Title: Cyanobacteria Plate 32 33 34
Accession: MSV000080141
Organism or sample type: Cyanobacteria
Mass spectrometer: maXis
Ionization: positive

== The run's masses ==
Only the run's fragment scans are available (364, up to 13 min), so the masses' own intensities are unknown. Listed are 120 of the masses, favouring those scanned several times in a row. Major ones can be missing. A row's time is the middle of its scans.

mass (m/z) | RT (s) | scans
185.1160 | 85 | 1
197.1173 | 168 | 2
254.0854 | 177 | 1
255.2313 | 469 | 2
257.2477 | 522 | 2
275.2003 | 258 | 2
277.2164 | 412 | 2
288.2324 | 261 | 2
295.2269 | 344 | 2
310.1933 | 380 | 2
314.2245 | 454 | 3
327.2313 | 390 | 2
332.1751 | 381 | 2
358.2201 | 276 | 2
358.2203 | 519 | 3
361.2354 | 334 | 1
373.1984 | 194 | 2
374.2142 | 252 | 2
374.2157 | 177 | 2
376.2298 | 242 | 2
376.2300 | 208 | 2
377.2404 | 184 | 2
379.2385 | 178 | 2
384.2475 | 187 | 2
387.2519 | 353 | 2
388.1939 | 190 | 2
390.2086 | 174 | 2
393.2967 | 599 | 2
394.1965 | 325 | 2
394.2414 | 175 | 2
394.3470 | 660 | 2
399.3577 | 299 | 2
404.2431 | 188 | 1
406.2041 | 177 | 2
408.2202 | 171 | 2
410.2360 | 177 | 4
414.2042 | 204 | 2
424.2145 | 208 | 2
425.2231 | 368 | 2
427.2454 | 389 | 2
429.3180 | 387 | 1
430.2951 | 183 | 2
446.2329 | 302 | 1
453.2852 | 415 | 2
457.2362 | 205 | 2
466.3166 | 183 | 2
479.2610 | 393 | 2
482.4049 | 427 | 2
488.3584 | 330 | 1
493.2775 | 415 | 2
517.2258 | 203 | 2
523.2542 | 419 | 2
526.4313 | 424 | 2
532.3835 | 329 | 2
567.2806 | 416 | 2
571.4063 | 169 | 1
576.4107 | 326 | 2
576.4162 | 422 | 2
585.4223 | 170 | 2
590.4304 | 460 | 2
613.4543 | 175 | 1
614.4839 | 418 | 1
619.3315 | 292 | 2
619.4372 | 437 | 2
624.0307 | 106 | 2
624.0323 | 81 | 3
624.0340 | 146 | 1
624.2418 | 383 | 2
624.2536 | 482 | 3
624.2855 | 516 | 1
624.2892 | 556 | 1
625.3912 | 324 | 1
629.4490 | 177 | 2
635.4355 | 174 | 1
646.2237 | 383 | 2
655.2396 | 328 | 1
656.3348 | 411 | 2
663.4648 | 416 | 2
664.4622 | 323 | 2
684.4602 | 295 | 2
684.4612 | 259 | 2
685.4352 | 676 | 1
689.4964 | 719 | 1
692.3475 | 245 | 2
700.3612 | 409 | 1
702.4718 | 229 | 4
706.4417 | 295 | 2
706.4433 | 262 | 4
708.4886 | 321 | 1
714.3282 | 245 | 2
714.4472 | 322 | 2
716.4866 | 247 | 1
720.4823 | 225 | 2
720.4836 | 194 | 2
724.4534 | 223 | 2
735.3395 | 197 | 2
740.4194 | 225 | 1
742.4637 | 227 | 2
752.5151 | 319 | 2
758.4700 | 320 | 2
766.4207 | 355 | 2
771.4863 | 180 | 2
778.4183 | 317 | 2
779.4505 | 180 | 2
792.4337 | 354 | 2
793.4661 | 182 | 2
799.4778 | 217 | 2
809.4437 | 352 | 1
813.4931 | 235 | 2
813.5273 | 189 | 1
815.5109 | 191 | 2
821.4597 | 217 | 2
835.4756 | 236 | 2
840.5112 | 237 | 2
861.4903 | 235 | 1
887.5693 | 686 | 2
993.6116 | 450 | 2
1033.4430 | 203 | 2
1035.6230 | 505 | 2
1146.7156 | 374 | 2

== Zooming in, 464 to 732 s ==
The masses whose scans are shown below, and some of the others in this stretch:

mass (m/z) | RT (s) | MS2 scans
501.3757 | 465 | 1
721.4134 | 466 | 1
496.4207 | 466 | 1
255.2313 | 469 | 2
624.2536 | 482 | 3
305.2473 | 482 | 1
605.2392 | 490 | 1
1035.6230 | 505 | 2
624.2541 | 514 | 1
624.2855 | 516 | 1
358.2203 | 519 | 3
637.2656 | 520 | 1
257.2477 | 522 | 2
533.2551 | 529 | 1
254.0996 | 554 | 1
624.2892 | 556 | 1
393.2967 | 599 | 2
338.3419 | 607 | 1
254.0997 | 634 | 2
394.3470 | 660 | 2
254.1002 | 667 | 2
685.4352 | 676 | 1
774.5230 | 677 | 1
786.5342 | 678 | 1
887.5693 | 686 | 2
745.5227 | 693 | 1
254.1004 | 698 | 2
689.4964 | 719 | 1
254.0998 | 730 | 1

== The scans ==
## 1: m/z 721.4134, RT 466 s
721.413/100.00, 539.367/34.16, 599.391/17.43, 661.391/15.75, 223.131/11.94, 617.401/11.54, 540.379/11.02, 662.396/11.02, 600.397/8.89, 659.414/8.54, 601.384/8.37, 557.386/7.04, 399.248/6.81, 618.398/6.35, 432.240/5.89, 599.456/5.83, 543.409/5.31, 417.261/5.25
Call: Likely formula C37H62O12 ([M+Na]+, ion C37H62NaO12+).
Peak formulas, by exact mass: m/z 223.131 C11H20NaO3+; m/z 399.248 C23H36NaO4+; m/z 539.367 C32H52NaO5+; m/z 600.397 C34H57NaO7+•; m/z 659.414 C36H60NaO9+ loss of CH2O3; m/z 661.391 C35H58NaO10+ loss of C2H4O2; m/z 662.396 C35H59NaO10+•; m/z 721.413 C37H62NaO12+ (precursor)

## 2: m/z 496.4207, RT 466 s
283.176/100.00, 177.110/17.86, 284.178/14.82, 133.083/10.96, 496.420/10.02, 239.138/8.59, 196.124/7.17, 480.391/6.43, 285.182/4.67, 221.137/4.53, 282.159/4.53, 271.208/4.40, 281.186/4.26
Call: Ion formula probably C26H58NO7+. This ion alone may not settle the call.
Peak formulas, by exact mass: m/z 283.176 C12H27O7+; m/z 480.391 C25H54NO7+ loss of CH4; m/z 496.420 C26H58NO7+ (precursor)

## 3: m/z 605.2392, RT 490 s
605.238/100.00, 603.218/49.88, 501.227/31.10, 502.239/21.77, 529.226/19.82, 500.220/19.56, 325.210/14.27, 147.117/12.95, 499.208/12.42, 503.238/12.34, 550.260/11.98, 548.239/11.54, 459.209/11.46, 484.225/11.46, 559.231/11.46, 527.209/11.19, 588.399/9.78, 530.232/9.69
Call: Ion formula probably C35H33N4O6+.

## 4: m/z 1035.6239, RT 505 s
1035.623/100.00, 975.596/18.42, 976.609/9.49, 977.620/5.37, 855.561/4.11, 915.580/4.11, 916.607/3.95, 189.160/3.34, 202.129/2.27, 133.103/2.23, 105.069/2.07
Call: Neutral losses: C2H4O2 to 975.596, C6H12O6 to 855.561.

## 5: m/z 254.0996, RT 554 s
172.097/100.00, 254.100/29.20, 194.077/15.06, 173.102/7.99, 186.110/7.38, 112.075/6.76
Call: Likely formula C10H17NO5 ([M+Na]+, ion C10H17NNaO5+).
Peak formulas, by exact mass: m/z 112.075 C6H10NO+; m/z 172.097 C8H14NO3+ loss of C2H3NaO2; m/z 254.100 C10H17NNaO5+ (precursor)
Ranked candidates for C10H17NO5 [M+Na]+: 2-[acetyl(2-acetyloxyethyl)amino]ethyl acetate, CC(=O)OCCN(CCOC(C)=O)C(C)=O, p=0.42; (2-acetamido-3-acetyloxybutyl) acetate, CC(=O)NC(COC(C)=O)C(C)OC(C)=O, p=0.04; CC(=O)OCC(COC(C)=O)N(C)C(C)=O (in silico), p=0.03; something else, p=0.51

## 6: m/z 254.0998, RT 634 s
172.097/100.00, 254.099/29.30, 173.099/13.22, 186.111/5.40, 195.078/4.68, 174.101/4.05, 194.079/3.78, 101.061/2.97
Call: Likely formula C10H17NO5 ([M+Na]+, ion C10H17NNaO5+).
Peak formulas, by exact mass: m/z 172.097 C8H14NO3+ loss of C2H3NaO2; m/z 186.111 C9H16NO3+ loss of CHNaO2; m/z 254.099 C10H17NNaO5+ (precursor)
Ranked candidates for C10H17NO5 [M+Na]+: 2-[acetyl(2-acetyloxyethyl)amino]ethyl acetate, CC(=O)OCCN(CCOC(C)=O)C(C)=O, p=0.42; (2-acetamido-3-acetyloxybutyl) acetate, CC(=O)NC(COC(C)=O)C(C)OC(C)=O, p=0.04; CC(=O)OCC(COC(C)=O)N(C)C(C)=O (in silico), p=0.03; something else, p=0.51

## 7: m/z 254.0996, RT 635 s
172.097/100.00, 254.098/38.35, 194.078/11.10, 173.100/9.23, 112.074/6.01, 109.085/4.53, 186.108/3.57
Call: Likely formula C10H17NO5 ([M+Na]+, ion C10H17NNaO5+). Likely class: Carboxylic acids and derivatives.
Peak formulas, by exact mass: m/z 172.097 C8H14NO3+ loss of C2H3NaO2; m/z 194.078 C8H13NNaO3+ loss of C2H4O2; m/z 254.098 C10H17NNaO5+ (precursor)
Ranked candidates for C10H17NO5 [M+Na]+: 2-[acetyl(2-acetyloxyethyl)amino]ethyl acetate, CC(=O)OCCN(CCOC(C)=O)C(C)=O, p=0.42; (2-acetamido-3-acetyloxybutyl) acetate, CC(=O)NC(COC(C)=O)C(C)OC(C)=O, p=0.04; CC(=O)OCC(COC(C)=O)N(C)C(C)=O (in silico), p=0.03; something else, p=0.51

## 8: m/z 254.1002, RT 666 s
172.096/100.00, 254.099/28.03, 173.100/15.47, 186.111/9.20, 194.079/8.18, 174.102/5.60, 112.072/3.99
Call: Likely formula C10H17NO5 ([M+Na]+, ion C10H17NNaO5+). Likely class: Carboxylic acids and derivatives.
Peak formulas, by exact mass: m/z 172.096 C8H14NO3+ loss of C2H3NaO2; m/z 194.079 C8H13NNaO3+ loss of C2H4O2; m/z 254.099 C10H17NNaO5+ (precursor)
Ranked candidates for C10H17NO5 [M+Na]+: 2-[acetyl(2-acetyloxyethyl)amino]ethyl acetate, CC(=O)OCCN(CCOC(C)=O)C(C)=O, p=0.42; (2-acetamido-3-acetyloxybutyl) acetate, CC(=O)NC(COC(C)=O)C(C)OC(C)=O, p=0.04; CC(=O)OCC(COC(C)=O)N(C)C(C)=O (in silico), p=0.03; something else, p=0.51

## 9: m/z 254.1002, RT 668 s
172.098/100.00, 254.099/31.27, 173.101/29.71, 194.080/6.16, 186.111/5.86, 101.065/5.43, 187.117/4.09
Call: Likely formula C10H17NO5 ([M+Na]+, ion C10H17NNaO5+). Likely class: Carboxylic acids and derivatives.
Peak formulas, by exact mass: m/z 172.098 C8H14NO3+ loss of C2H3NaO2; m/z 254.099 C10H17NNaO5+ (precursor)
Ranked candidates for C10H17NO5 [M+Na]+: 2-[acetyl(2-acetyloxyethyl)amino]ethyl acetate, CC(=O)OCCN(CCOC(C)=O)C(C)=O, p=0.42; (2-acetamido-3-acetyloxybutyl) acetate, CC(=O)NC(COC(C)=O)C(C)OC(C)=O, p=0.04; CC(=O)OCC(COC(C)=O)N(C)C(C)=O (in silico), p=0.03; something else, p=0.51

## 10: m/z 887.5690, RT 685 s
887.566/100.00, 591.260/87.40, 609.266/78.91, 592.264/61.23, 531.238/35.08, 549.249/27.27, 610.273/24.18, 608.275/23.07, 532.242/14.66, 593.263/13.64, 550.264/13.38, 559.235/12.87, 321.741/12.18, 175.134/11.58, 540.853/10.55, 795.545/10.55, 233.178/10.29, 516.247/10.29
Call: Likely formula C55H74N4O6 ([M+H]+, ion C55H75N4O6+). Likely class: Tetrapyrroles and derivatives.
Peak formulas, by exact mass: m/z 175.134 C9H19O3+; m/z 233.178 C15H23NO+•; m/z 516.247 C30H34N3O5+; m/z 531.238 C33H31N4O3+; m/z 549.249 C33H33N4O4+; m/z 559.235 C34H31N4O4+; m/z 591.260 C35H35N4O5+; m/z 592.264 C35H36N4O5+•; m/z 608.275 C36H38N3O6+; m/z 887.566 C55H75N4O6+ (precursor)
Ranked candidates for C55H74N4O6 [M+H]+: Bacteriochlorophyll B, CC=C1c2cc3[nH]c4c(c3C)C(=O)C(C(=O)OC)c4c3nc(cc4[nH]c(cc(n2)C1C)c(C(C)=O)c4C)C(C)C3CCC(=O)OCC=C(C)CCCC(C)CCCC(C)CCCC(C)C, p=0.21; something else, p=0.79

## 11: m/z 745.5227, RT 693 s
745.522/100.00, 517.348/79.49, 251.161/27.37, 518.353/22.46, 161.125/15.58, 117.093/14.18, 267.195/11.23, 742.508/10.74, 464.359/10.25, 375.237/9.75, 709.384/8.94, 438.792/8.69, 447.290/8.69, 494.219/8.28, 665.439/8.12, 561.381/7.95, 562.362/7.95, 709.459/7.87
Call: Likely formula C42H74O9 ([M+Na]+, ion C42H74NaO9+). Likely class: Glycerolipids. This scan alone may not settle the call.
Peak formulas, by exact mass: m/z 251.161 C13H24NaO3+; m/z 267.195 C16H27O3+; m/z 447.290 C21H44NaO8+; m/z 517.348 C29H50NaO6+; m/z 561.381 C33H53O7+; m/z 745.522 C42H74NaO9+ (precursor)

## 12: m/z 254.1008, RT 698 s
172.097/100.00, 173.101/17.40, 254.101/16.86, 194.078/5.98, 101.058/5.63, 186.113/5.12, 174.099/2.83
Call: Likely formula C10H17NO5 ([M+Na]+, ion C10H17NNaO5+). Likely class: Carboxylic acids and derivatives.
Peak formulas, by exact mass: m/z 172.097 C8H14NO3+ loss of C2H3NaO2; m/z 186.113 C9H16NO3+ loss of CHNaO2; m/z 194.078 C8H13NNaO3+ loss of C2H4O2; m/z 254.101 C10H17NNaO5+ (precursor)
Ranked candidates for C10H17NO5 [M+Na]+: 2-[acetyl(2-acetyloxyethyl)amino]ethyl acetate, CC(=O)OCCN(CCOC(C)=O)C(C)=O, p=0.42; (2-acetamido-3-acetyloxybutyl) acetate, CC(=O)NC(COC(C)=O)C(C)OC(C)=O, p=0.04; CC(=O)OCC(COC(C)=O)N(C)C(C)=O (in silico), p=0.03; something else, p=0.51

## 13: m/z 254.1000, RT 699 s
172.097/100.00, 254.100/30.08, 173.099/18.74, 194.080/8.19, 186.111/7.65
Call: Likely formula C10H17NO5 ([M+Na]+, ion C10H17NNaO5+).
Peak formulas, by exact mass: m/z 172.097 C8H14NO3+ loss of C2H3NaO2; m/z 194.080 C10H12NO3+; m/z 254.100 C10H17NNaO5+ (precursor)
Ranked candidates for C10H17NO5 [M+Na]+: 2-[acetyl(2-acetyloxyethyl)amino]ethyl acetate, CC(=O)OCCN(CCOC(C)=O)C(C)=O, p=0.42; (2-acetamido-3-acetyloxybutyl) acetate, CC(=O)NC(COC(C)=O)C(C)OC(C)=O, p=0.04; CC(=O)OCC(COC(C)=O)N(C)C(C)=O (in silico), p=0.03; something else, p=0.51

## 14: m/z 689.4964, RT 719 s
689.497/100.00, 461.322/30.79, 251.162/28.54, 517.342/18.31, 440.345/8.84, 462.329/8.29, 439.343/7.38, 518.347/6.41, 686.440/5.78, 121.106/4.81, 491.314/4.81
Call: Likely formula C39H70O8 ([M+Na]+, ion C39H70NaO8+).
Peak formulas, by exact mass: m/z 251.162 C13H24NaO3+; m/z 439.343 C26H47O5+; m/z 461.322 C26H46NaO5+; m/z 689.497 C39H70NaO8+ (precursor)

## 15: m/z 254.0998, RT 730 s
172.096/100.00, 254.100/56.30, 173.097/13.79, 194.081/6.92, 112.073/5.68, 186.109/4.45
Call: Likely formula C10H17NO5 ([M+Na]+, ion C10H17NNaO5+).
Peak formulas, by exact mass: m/z 112.073 C4H11NNaO+; m/z 172.096 C8H14NO3+ loss of C2H3NaO2; m/z 194.081 C10H12NO3+; m/z 254.100 C10H17NNaO5+ (precursor)
Ranked candidates for C10H17NO5 [M+Na]+: 2-[acetyl(2-acetyloxyethyl)amino]ethyl acetate, CC(=O)OCCN(CCOC(C)=O)C(C)=O, p=0.42; (2-acetamido-3-acetyloxybutyl) acetate, CC(=O)NC(COC(C)=O)C(C)OC(C)=O, p=0.04; CC(=O)OCC(COC(C)=O)N(C)C(C)=O (in silico), p=0.03; something else, p=0.51

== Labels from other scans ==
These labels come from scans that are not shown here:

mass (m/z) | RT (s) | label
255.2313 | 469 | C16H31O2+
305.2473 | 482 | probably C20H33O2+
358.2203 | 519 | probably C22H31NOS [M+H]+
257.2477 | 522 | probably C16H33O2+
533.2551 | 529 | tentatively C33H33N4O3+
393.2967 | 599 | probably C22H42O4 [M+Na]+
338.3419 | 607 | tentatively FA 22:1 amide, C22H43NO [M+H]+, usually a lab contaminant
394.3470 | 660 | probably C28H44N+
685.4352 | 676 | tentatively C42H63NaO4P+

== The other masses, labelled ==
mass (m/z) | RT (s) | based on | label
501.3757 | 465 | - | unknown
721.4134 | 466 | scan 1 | probably C37H62O12 [M+Na]+
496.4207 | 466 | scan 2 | tentatively C26H58NO7+
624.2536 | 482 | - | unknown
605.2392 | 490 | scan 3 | tentatively C35H33N4O6+
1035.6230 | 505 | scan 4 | unknown
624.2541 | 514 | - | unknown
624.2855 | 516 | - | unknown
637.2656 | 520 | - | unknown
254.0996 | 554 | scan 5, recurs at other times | probably C10H17NO5 [M+Na]+ (perhaps background, or a peak's tail)
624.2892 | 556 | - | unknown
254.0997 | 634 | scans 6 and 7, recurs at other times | probably C10H17NO5 [M+Na]+ (perhaps background, or a peak's tail)
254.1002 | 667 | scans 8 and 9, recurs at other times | probably C10H17NO5 [M+Na]+ (perhaps background, or a peak's tail)
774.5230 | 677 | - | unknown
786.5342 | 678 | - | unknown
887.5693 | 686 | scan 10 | probably C55H74N4O6 [M+H]+
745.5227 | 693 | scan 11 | probably C42H74O9 [M+Na]+
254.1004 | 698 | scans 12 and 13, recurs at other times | probably C10H17NO5 [M+Na]+ (perhaps background, or a peak's tail)
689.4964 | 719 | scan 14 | probably C39H70O8 [M+Na]+
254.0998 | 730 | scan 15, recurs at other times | probably C10H17NO5 [M+Na]+ (perhaps background, or a peak's tail)